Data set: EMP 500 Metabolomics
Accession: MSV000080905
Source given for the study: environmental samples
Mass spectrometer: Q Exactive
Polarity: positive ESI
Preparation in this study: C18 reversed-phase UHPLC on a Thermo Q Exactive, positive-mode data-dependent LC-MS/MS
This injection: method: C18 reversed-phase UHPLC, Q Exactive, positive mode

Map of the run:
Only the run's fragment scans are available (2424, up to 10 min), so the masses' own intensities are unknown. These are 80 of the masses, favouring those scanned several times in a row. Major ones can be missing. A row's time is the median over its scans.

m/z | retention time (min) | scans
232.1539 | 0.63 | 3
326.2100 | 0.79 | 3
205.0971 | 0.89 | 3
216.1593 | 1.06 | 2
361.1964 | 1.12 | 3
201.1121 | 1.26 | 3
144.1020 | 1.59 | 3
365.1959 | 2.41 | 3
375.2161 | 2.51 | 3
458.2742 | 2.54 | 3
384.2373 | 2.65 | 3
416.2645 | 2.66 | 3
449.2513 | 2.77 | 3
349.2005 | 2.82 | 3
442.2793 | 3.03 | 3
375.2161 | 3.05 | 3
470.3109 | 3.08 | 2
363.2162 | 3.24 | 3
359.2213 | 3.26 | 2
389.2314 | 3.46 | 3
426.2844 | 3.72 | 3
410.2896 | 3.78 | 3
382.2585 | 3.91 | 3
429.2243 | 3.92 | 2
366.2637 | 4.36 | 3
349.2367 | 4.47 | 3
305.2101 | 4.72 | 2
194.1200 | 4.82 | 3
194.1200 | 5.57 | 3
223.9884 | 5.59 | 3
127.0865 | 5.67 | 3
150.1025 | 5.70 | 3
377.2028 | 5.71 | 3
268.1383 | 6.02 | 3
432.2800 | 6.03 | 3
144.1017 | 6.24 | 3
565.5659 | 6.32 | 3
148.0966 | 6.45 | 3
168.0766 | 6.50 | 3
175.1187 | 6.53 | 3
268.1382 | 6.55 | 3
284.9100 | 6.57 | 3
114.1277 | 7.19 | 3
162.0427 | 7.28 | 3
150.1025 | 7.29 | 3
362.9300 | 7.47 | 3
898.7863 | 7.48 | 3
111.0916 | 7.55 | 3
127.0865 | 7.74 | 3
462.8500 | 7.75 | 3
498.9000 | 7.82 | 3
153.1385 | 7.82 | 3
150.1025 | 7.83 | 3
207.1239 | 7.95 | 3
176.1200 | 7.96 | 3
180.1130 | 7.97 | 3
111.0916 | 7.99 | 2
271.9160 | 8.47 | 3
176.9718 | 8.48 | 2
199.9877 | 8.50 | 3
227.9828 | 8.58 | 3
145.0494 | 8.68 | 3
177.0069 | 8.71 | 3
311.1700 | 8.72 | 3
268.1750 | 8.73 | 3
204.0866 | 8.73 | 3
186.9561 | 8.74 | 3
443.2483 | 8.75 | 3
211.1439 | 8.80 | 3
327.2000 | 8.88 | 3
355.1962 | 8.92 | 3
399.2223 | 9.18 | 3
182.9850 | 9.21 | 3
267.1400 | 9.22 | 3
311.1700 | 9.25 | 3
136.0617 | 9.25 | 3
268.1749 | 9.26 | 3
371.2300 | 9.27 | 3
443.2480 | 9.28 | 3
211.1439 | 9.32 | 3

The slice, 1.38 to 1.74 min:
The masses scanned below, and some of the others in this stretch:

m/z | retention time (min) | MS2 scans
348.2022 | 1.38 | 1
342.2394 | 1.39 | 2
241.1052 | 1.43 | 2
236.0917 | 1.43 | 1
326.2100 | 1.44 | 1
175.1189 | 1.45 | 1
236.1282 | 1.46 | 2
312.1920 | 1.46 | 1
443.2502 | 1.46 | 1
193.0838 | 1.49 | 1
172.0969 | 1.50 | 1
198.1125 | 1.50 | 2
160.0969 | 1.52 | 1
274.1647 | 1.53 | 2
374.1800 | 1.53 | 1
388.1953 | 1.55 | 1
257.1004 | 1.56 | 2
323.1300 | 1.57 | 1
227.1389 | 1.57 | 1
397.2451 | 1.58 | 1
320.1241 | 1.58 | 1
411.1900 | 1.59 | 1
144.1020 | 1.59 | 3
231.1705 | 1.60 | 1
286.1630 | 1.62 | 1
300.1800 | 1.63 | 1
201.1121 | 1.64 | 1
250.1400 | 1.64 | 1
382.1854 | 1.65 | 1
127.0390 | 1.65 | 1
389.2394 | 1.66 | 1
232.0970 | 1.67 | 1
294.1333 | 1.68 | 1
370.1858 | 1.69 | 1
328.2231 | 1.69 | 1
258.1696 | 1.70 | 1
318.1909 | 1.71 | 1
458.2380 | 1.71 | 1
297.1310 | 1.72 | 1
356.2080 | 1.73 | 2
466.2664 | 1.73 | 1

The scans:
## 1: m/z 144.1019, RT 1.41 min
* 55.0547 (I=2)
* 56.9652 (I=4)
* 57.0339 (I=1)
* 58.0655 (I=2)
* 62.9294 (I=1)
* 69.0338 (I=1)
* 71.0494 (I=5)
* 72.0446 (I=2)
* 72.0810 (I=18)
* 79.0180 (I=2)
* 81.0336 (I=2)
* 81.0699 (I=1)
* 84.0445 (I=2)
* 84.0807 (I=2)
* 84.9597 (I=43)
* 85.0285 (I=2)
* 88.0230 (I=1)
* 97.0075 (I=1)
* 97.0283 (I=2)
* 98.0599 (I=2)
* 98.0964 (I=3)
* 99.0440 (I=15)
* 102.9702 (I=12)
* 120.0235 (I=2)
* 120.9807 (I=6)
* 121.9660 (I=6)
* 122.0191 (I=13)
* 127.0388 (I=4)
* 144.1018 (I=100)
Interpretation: Ion formula probably C7H14NO2+.

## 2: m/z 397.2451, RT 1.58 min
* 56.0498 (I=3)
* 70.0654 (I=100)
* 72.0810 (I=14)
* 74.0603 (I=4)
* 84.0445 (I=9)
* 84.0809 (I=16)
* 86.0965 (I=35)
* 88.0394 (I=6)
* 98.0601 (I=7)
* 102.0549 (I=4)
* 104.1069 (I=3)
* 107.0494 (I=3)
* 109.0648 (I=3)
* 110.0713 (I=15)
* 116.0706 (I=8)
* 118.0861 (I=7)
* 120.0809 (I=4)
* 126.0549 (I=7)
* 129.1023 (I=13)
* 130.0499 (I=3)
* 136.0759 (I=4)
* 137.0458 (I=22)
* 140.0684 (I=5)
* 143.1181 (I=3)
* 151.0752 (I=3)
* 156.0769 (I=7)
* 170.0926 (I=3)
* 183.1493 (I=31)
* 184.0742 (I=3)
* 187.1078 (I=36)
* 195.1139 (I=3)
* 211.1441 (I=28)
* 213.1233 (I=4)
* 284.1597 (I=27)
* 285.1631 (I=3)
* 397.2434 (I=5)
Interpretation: C19H33N4O5+; most likely C19H32N4O5 as [M+H]+. No structure assigned. Confidence 0.96. Likely class: Polypeptides.
Candidates for C19H32N4O5 [M+H]+, with the chance of each: CC(C)CC(N)C(=O)N1CCCC1C(=O)N1CCCC1C(=O)NC(C)C(=O)O (in silico): 0.07; CCC(C)C(N)C(=O)N1CCCC1C(=O)N1CCCC1C(=O)NC(C)C(=O)O (in silico): 0.07; not listed: 0.86
Peak assignments: 70.0654 C4H8N+; 72.0810 C4H10N+; 84.0445 C4H6NO+; 84.0809 C5H10N+; 86.0965 C5H12N+; 88.0394 C3H6NO2+; 98.0601 C5H8NO+; 102.0549 C4H8NO2+; 110.0713 C5H8N3+; 116.0706 C5H10NO2+; 118.0861 C5H12NO2+; 126.0549 C6H8NO2+; 129.1023 C6H13N2O+; 136.0759 C8H10NO+; 137.0458 C5H5N4O+; 156.0769 C6H10N3O2+; 183.1493 C10H19N2O+; 187.1078 C8H15N2O3+; 211.1441 C11H19N2O2+; 213.1233 C10H17N2O3+; 284.1597 C13H22N3O4+; 397.2434 precursor

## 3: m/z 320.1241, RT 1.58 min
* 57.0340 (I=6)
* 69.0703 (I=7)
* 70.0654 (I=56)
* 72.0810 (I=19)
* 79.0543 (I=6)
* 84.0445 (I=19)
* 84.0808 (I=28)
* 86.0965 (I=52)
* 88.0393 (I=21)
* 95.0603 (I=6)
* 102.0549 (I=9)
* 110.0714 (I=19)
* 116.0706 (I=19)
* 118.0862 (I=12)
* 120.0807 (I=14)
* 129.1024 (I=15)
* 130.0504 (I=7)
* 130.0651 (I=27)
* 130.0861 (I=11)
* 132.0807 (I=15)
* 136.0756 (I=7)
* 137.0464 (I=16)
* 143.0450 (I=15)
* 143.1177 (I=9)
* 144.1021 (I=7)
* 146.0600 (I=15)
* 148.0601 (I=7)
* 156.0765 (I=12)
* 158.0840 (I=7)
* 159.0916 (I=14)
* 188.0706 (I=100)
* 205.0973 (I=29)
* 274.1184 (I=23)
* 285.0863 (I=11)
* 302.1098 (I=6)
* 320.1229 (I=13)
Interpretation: Tentatively aspartyltryptophan, NC(CC(=O)O)C(=O)NC(Cc1c[nH]c2ccccc12)C(=O)O or a related isomer (C15H17N3O5, [M+H]+). Confidence 0.70. Likely class: Carboxylic acids and derivatives.
Peak assignments: 57.0340 C3H5O+; 69.0703 C5H9+; 70.0654 C4H8N+; 72.0810 C4H10N+; 79.0543 C6H7+; 84.0445 C4H6NO+; 84.0808 C5H10N+; 86.0965 C5H12N+; 88.0393 C3H6NO2+; 95.0603 C5H7N2+; 102.0549 C4H8NO2+; 110.0714 C5H8N3+; 116.0706 C5H10NO2+; 118.0862 C5H12NO2+; 120.0807 C8H10N+; 129.1024 C6H13N2O+; 130.0504 C5H8NO3+; 130.0651 C9H8N+; 130.0861 C6H12NO2+; 132.0807 C9H10N+; 136.0756 C8H10NO+; 137.0464 C7H7NO2+•; 143.0450 C5H7N2O3+; 144.1021 C7H14NO2+; 146.0600 C9H8NO+; 148.0601 C5H10NO4+; 156.0765 C6H10N3O2+; 159.0916 C10H11N2+; 188.0706 C11H10NO2+; 205.0973 C11H13N2O2+; 274.1184 C14H16N3O3+ loss of CH2O2; 285.0863 C15H13N2O4+ loss of H2O + NH3; 320.1229 precursor

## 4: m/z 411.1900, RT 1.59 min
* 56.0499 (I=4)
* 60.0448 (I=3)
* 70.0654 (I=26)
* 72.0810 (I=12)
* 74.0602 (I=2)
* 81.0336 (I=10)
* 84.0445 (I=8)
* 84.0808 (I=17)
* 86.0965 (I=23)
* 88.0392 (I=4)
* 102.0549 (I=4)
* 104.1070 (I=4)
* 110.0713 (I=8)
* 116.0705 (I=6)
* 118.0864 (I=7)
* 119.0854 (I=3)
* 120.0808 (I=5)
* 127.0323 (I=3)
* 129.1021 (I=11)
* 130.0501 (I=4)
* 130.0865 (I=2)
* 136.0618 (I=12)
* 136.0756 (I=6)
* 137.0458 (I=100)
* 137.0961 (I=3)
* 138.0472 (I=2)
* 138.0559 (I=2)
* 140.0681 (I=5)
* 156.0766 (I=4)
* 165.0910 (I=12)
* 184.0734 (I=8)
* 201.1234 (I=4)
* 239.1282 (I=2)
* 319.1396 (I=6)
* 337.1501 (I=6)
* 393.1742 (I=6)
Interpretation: Ranked ion formulas (unconfirmed): C19H28KN6O2+ 0.15. Low-mass fragments fit 137.0458 C5H5N4O+, 136.0618 C5H6N5+, 120.0808 C8H10N+, 118.0864 C5H12NO2+, 116.0705 C5H10NO2+, 86.0965 C5H12N+, 84.0808 C5H10N+, 84.0445 C4H6NO+, 81.0336 C5H5O+, 72.0810 C4H10N+, 70.0654 C4H8N+.

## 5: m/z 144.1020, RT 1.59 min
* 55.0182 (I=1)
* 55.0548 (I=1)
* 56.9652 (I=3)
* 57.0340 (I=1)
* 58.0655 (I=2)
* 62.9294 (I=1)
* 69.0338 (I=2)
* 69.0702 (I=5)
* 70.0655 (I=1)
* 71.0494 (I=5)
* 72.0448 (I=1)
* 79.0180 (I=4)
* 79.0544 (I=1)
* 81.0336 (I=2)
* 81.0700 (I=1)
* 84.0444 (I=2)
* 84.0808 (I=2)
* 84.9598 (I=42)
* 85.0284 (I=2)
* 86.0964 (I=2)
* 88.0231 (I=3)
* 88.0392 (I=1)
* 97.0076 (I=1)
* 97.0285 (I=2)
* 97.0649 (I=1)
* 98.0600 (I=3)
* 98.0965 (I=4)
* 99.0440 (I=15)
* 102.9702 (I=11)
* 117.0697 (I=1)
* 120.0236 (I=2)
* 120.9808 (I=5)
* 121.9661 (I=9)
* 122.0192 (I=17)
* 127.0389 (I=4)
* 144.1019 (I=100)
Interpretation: Ion formula probably C7H14NO2+.

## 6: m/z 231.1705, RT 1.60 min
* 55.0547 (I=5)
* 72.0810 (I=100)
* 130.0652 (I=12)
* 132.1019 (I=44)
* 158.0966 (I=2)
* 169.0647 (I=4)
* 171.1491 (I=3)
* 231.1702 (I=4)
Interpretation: C11H23N2O3+; most likely C11H22N2O3 as [M+H]+. No structure assigned. Confidence 0.95. Likely class: Carboxylic acids and derivatives.
Candidates for C11H22N2O3 [M+H]+, with the chance of each: Valylleucine, CC(C)CC(NC(=O)C(N)C(C)C)C(=O)O: 0.08; ValylIsoleucine, CCC(C)C(NC(=O)C(N)C(C)C)C(=O)O: 0.05; not listed: 0.87
Peak assignments: 55.0547 C4H7+; 72.0810 C4H10N+; 132.1019 C6H14NO2+ loss of C5H9NO; 231.1702 precursor

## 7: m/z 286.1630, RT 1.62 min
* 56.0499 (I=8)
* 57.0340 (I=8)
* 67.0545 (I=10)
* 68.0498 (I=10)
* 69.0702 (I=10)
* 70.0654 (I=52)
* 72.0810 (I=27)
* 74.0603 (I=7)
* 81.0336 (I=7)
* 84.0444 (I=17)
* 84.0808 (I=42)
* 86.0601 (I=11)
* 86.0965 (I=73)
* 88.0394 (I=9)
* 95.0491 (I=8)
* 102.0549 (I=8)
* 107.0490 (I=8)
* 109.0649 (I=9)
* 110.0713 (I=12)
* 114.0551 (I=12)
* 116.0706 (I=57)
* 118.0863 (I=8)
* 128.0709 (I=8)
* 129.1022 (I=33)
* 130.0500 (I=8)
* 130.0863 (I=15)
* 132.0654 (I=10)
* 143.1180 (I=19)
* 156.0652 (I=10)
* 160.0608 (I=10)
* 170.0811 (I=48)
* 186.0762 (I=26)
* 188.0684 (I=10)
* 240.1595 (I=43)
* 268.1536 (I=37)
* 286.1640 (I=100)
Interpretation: Ion formula probably C14H24NO5+. This scan alone may not settle the call. Confidence 0.81.
Peak assignments: 56.0499 C3H6N+; 57.0340 C3H5O+; 67.0545 C5H7+; 68.0498 C4H6N+; 69.0702 C5H9+; 70.0654 C4H8N+; 72.0810 C4H10N+; 74.0603 C3H8NO+; 81.0336 C5H5O+; 84.0444 C4H6NO+; 84.0808 C5H10N+; 86.0601 C4H8NO+; 86.0965 C5H12N+; 88.0394 C3H6NO2+; 95.0491 C6H7O+; 102.0549 C4H8NO2+; 107.0490 C7H7O+; 109.0649 C7H9O+; 114.0551 C5H8NO2+; 116.0706 C5H10NO2+; 118.0863 C5H12NO2+; 128.0709 C6H10NO2+; 130.0500 C5H8NO3+; 130.0863 C6H12NO2+; 132.0654 C5H10NO3+; 156.0652 C7H10NO3+; 160.0608 C6H10NO4+; 170.0811 C8H12NO3+; 186.0762 C8H12NO4+; 240.1595 C13H22NO3+ loss of CH2O2; 268.1536 C14H22NO4+ loss of H2O; 286.1640 precursor

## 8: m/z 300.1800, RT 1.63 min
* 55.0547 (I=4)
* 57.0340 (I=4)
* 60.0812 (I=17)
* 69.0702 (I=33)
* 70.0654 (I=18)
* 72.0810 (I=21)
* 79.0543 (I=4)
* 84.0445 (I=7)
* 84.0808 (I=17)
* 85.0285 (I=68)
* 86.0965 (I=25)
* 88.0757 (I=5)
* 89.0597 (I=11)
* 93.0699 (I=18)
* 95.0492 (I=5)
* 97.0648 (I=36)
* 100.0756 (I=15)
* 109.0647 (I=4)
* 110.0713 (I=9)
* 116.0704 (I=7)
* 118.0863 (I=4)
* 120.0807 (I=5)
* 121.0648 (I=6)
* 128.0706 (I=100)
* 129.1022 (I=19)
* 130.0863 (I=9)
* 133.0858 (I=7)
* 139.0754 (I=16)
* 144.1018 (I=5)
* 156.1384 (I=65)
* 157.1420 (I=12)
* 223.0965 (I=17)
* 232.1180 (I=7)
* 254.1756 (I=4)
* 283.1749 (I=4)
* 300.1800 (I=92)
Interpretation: Lipid: CAR 8:2;O (C15H25NO5, [M+H]+).
Peak assignments: 57.0340 C3H5O+; 60.0812 C3H10N+; 69.0702 C5H9+; 70.0654 C4H8N+; 72.0810 C4H10N+; 84.0445 C4H6NO+; 84.0808 C5H10N+; 85.0285 C4H5O2+; 86.0965 C5H12N+; 88.0757 C4H10NO+; 89.0597 C4H9O2+; 93.0699 C7H9+; 95.0492 C6H7O+; 97.0648 C6H9O+; 100.0756 C5H10NO+; 116.0704 C5H10NO2+; 120.0807 C8H10N+; 121.0648 C8H9O+; 128.0706 C6H10NO2+; 130.0863 C6H12NO2+; 133.0858 C6H13O3+; 139.0754 C8H11O2+; 144.1018 C7H14NO2+; 156.1384 C9H18NO+; 223.0965 C12H15O4+; 232.1180 C10H18NO5+ loss of C5H8; 254.1756 C14H24NO3+ loss of CH2O2; 300.1800 precursor

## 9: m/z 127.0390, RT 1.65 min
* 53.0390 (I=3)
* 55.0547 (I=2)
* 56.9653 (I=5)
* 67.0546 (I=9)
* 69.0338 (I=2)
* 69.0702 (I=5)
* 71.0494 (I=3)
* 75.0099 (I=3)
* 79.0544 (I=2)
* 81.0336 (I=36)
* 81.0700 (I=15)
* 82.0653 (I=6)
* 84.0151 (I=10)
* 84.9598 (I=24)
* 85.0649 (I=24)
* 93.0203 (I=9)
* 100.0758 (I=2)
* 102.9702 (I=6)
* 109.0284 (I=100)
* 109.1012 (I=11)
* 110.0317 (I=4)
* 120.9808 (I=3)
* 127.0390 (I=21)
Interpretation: The ion is C6H7O3+. Confidence 1.00.
Peak assignments: 81.0336 C5H5O+ loss of CH2O2; 109.0284 C6H5O2+ loss of H2O; 127.0390 precursor

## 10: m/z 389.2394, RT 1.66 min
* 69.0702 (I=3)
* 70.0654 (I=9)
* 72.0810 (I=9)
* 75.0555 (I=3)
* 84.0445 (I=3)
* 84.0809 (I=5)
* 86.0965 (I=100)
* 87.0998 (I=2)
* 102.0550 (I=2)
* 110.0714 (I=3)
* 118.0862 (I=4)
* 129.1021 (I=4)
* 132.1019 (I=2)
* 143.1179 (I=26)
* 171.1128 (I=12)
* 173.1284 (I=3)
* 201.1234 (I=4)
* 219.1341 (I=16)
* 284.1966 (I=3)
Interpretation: C17H33N4O6+; most likely C17H32N4O6 as [M+H]+. No structure assigned. Confidence 0.98. Likely class: Polypeptides.
Peak assignments: 70.0654 C4H8N+; 72.0810 C4H10N+; 84.0809 C5H10N+; 86.0965 C5H12N+; 143.1179 C7H15N2O+; 171.1128 C8H15N2O2+; 219.1341 C9H19N2O4+

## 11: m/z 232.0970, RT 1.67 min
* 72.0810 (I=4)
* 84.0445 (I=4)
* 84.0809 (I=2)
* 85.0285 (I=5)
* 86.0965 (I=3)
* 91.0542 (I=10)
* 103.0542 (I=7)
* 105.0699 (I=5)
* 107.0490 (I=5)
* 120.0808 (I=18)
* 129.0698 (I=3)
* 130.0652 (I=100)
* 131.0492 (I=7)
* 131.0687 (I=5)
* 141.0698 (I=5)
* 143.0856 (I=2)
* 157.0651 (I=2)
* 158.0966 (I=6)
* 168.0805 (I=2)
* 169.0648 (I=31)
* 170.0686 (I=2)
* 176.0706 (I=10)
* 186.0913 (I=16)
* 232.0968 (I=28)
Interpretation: The ion is C13H14NO3+. Confidence 0.99.
Peak assignments: 84.0445 C4H6NO+; 85.0285 C4H5O2+; 91.0542 C7H7+; 103.0542 C8H7+; 105.0699 C8H9+; 107.0490 C7H7O+; 120.0808 C8H10N+; 130.0652 C9H8N+; 131.0492 C9H7O+; 141.0698 C11H9+ loss of C2H5NO3; 158.0966 C11H12N+ loss of C2H2O3; 169.0648 C12H9O+ loss of CH5NO2; 176.0706 C10H10NO2+ loss of C3H4O; 186.0913 C12H12NO+ loss of CH2O2; 232.0968 precursor

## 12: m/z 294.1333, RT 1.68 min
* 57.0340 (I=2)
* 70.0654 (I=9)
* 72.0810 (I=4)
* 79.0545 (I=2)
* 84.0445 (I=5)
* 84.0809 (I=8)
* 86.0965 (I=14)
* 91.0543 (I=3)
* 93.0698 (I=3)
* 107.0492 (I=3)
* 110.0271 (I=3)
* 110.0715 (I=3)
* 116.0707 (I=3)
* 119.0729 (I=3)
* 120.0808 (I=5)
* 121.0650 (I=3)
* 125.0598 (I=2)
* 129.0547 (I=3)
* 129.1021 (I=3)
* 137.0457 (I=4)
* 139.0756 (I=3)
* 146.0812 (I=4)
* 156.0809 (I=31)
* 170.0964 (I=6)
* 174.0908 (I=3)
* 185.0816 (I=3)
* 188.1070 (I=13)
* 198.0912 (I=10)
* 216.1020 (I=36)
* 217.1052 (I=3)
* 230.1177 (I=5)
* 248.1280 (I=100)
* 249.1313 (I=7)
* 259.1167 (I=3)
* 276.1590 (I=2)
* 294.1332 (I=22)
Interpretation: C15H20NO5+; most likely C15H19NO5 as [M+H]+. No structure assigned. Confidence 0.97. Likely class: Carboxylic acids and derivatives.
Peak assignments: 70.0654 C4H8N+; 72.0810 C4H10N+; 84.0445 C4H6NO+; 84.0809 C5H10N+; 86.0965 C5H12N+; 120.0808 C8H10N+; 146.0812 C6H12NO3+; 156.0809 C11H10N+; 170.0964 C12H12N+; 188.1070 C12H14NO+; 198.0912 C13H12NO+; 216.1020 C13H14NO2+ loss of C2H6O3; 230.1177 C14H16NO2+ loss of CH2O2 + H2O; 248.1280 C14H18NO3+ loss of CH2O2; 294.1332 precursor

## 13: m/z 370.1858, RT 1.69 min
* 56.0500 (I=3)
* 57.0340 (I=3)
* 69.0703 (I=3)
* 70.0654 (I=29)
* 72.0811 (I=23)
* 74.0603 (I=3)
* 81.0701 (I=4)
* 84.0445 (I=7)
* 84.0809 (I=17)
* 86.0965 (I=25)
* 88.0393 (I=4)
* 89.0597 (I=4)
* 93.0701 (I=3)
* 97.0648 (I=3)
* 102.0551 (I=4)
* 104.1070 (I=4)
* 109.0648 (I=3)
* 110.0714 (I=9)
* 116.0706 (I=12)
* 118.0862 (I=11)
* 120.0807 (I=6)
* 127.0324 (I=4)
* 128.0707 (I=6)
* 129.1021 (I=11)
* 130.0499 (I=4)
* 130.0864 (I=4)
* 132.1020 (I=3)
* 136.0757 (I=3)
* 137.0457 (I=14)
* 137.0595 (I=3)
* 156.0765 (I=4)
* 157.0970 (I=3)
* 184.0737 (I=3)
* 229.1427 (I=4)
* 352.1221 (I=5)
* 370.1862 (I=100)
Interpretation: Low-mass fragments fit 156.0765 C6H10N3O2+, 137.0457 C5H5N4O+, 136.0757 C8H10NO+, 132.1020 C6H14NO2+, 130.0864 C6H12NO2+, 130.0499 C5H8NO3+, 128.0707 C6H10NO2+, 120.0807 C8H10N+, 118.0862 C5H12NO2+, 116.0706 C5H10NO2+, 109.0648 C7H9O+, 104.1070 C5H14NO+, 102.0551 C4H8NO2+, 97.0648 C6H9O+, 93.0701 C7H9+, 89.0597 C4H9O2+, 88.0393 C3H6NO2+, 86.0965 C5H12N+, 84.0809 C5H10N+, 84.0445 C4H6NO+, 81.0701 C6H9+, 74.0603 C3H8NO+, 72.0811 C4H10N+, 70.0654 C4H8N+, 69.0703 C5H9+, 57.0340 C3H5O+, 56.0500 C3H6N+.

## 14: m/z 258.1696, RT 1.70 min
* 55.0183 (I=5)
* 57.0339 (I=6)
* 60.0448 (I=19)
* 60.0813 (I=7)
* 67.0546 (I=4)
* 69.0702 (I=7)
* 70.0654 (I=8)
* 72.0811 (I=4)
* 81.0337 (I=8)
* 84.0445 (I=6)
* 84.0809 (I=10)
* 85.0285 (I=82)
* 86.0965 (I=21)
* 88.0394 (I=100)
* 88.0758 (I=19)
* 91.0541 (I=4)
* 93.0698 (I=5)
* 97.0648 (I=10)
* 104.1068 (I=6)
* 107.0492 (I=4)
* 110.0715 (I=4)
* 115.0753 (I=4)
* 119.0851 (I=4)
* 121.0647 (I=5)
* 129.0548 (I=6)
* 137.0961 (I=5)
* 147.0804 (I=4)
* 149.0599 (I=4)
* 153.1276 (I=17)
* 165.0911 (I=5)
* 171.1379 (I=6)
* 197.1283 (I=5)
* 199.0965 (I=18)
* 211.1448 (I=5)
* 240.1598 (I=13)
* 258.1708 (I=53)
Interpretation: CAR 6:1, C13H23NO4, [M+H]+; acylcarnitine by its class-specific fragments. Double-bond position and branching are not determined.
Peak assignments: 55.0183 C3H3O+; 57.0339 C3H5O+; 60.0448 C2H6NO+; 60.0813 C3H10N+; 67.0546 C5H7+; 69.0702 C5H9+; 70.0654 C4H8N+; 72.0811 C4H10N+; 81.0337 C5H5O+; 84.0445 C4H6NO+; 84.0809 C5H10N+; 85.0285 C4H5O2+; 86.0965 C5H12N+; 88.0394 C3H6NO2+; 88.0758 C4H10NO+; 91.0541 C7H7+; 93.0698 C7H9+; 97.0648 C6H9O+; 104.1068 C5H14NO+; 107.0492 C7H7O+; 115.0753 C6H11O2+; 119.0851 C9H11+; 121.0647 C8H9O+; 129.0548 C6H9O3+; 137.0961 C9H13O+; 147.0804 C10H11O+; 153.1276 C10H17O+; 165.0911 C10H13O2+; 171.1379 C10H19O2+ loss of C3H5NO2; 199.0965 C10H15O4+ loss of C3H9N; 240.1598 C13H22NO3+ loss of H2O; 258.1708 precursor

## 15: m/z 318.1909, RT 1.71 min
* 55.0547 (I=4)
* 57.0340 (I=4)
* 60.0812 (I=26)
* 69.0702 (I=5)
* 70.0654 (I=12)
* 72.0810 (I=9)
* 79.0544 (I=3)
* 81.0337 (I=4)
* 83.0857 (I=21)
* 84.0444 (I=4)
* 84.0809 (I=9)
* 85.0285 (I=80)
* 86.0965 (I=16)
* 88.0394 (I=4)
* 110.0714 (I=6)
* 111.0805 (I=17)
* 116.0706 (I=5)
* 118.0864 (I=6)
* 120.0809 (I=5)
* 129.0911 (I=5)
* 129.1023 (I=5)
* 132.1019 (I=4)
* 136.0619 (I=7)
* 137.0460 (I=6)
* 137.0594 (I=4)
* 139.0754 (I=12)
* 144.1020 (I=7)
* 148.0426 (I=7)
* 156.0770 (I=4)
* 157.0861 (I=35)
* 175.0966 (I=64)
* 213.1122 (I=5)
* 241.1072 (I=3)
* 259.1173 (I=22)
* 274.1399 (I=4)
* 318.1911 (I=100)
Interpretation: Level 3: CAR 8:1;O2 | C15H27NO6 | [M+H]+. The places of the oxygens and of any double bond are not determined.
Peak assignments: 55.0547 C4H7+; 57.0340 C3H5O+; 60.0812 C3H10N+; 69.0702 C5H9+; 70.0654 C4H8N+; 72.0810 C4H10N+; 79.0544 C6H7+; 81.0337 C5H5O+; 83.0857 C6H11+; 84.0444 C4H6NO+; 84.0809 C5H10N+; 85.0285 C4H5O2+; 86.0965 C5H12N+; 88.0394 C3H6NO2+; 111.0805 C7H11O+; 116.0706 C5H10NO2+; 118.0864 C5H12NO2+; 120.0809 C8H10N+; 129.0911 C7H13O2+; 132.1019 C6H14NO2+; 137.0594 C8H9O2+; 139.0754 C8H11O2+; 144.1020 C7H14NO2+; 157.0861 C8H13O3+; 175.0966 C8H15O4+; 213.1122 C11H17O4+; 241.1072 C12H17O5+; 259.1173 C12H19O6+ loss of C3H9N; 318.1911 precursor

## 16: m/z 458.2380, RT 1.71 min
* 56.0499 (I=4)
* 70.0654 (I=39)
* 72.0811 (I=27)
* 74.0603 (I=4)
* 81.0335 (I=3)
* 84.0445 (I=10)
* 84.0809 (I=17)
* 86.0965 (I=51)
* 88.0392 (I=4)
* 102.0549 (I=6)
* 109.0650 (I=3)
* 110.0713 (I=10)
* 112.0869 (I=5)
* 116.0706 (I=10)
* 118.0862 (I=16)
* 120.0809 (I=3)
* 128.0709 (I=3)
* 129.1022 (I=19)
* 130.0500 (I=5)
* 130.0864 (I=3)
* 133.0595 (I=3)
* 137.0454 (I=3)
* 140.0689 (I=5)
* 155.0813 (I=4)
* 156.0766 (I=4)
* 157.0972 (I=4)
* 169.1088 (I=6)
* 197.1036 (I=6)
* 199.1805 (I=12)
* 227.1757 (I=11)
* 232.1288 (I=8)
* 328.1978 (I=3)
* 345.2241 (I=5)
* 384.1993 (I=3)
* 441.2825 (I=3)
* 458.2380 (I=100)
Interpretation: Low-mass fragments fit 157.0972 C7H13N2O2+, 156.0766 C6H10N3O2+, 130.0864 C6H12NO2+, 130.0500 C5H8NO3+, 129.1022 C6H13N2O+, 128.0709 C6H10NO2+, 120.0809 C8H10N+, 118.0862 C5H12NO2+, 116.0706 C5H10NO2+, 112.0869 C5H10N3+, 110.0713 C5H8N3+, 109.0650 C7H9O+, 102.0549 C4H8NO2+, 88.0392 C3H6NO2+, 86.0965 C5H12N+, 84.0809 C5H10N+, 84.0445 C4H6NO+, 81.0335 C5H5O+, 74.0603 C3H8NO+, 72.0811 C4H10N+, 70.0654 C4H8N+, 56.0499 C3H6N+.

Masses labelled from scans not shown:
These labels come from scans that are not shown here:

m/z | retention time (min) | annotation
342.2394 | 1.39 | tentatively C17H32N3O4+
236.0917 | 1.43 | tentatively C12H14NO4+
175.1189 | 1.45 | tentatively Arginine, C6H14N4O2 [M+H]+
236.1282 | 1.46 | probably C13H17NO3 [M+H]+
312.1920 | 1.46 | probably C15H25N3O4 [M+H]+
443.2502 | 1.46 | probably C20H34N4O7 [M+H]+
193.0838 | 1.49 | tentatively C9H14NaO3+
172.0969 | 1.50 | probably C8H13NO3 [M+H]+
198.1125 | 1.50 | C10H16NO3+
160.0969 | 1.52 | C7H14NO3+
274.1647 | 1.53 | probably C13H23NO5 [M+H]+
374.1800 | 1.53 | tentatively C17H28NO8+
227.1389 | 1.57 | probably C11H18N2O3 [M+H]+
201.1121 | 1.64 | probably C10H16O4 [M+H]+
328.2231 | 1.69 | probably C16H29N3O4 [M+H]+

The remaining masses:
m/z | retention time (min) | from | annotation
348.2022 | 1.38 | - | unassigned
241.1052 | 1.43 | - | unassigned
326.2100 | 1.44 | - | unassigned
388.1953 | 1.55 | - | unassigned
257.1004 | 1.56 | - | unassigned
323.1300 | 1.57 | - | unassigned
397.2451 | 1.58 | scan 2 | probably C19H32N4O5 [M+H]+
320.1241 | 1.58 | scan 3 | tentatively aspartyltryptophan or an isomer, C15H17N3O5 [M+H]+
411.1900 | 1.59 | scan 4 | unassigned
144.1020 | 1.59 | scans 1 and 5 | tentatively C7H14NO2+
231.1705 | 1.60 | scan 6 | probably C11H22N2O3 [M+H]+
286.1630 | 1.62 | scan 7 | tentatively C14H24NO5+
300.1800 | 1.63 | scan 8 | CAR 8:2;O, C15H25NO5 [M+H]+
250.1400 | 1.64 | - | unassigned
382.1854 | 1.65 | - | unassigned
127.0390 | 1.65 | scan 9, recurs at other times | C6H7O3+ (perhaps background, or a peak's tail)
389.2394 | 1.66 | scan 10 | probably C17H32N4O6 [M+H]+
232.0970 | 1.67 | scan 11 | C13H14NO3+
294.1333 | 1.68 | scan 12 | probably C15H19NO5 [M+H]+
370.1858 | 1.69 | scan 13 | unassigned
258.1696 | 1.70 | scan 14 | CAR 6:1, C13H23NO4 [M+H]+
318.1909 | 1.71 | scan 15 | CAR 8:1;O2, C15H27NO6 [M+H]+
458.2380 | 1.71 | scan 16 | unassigned
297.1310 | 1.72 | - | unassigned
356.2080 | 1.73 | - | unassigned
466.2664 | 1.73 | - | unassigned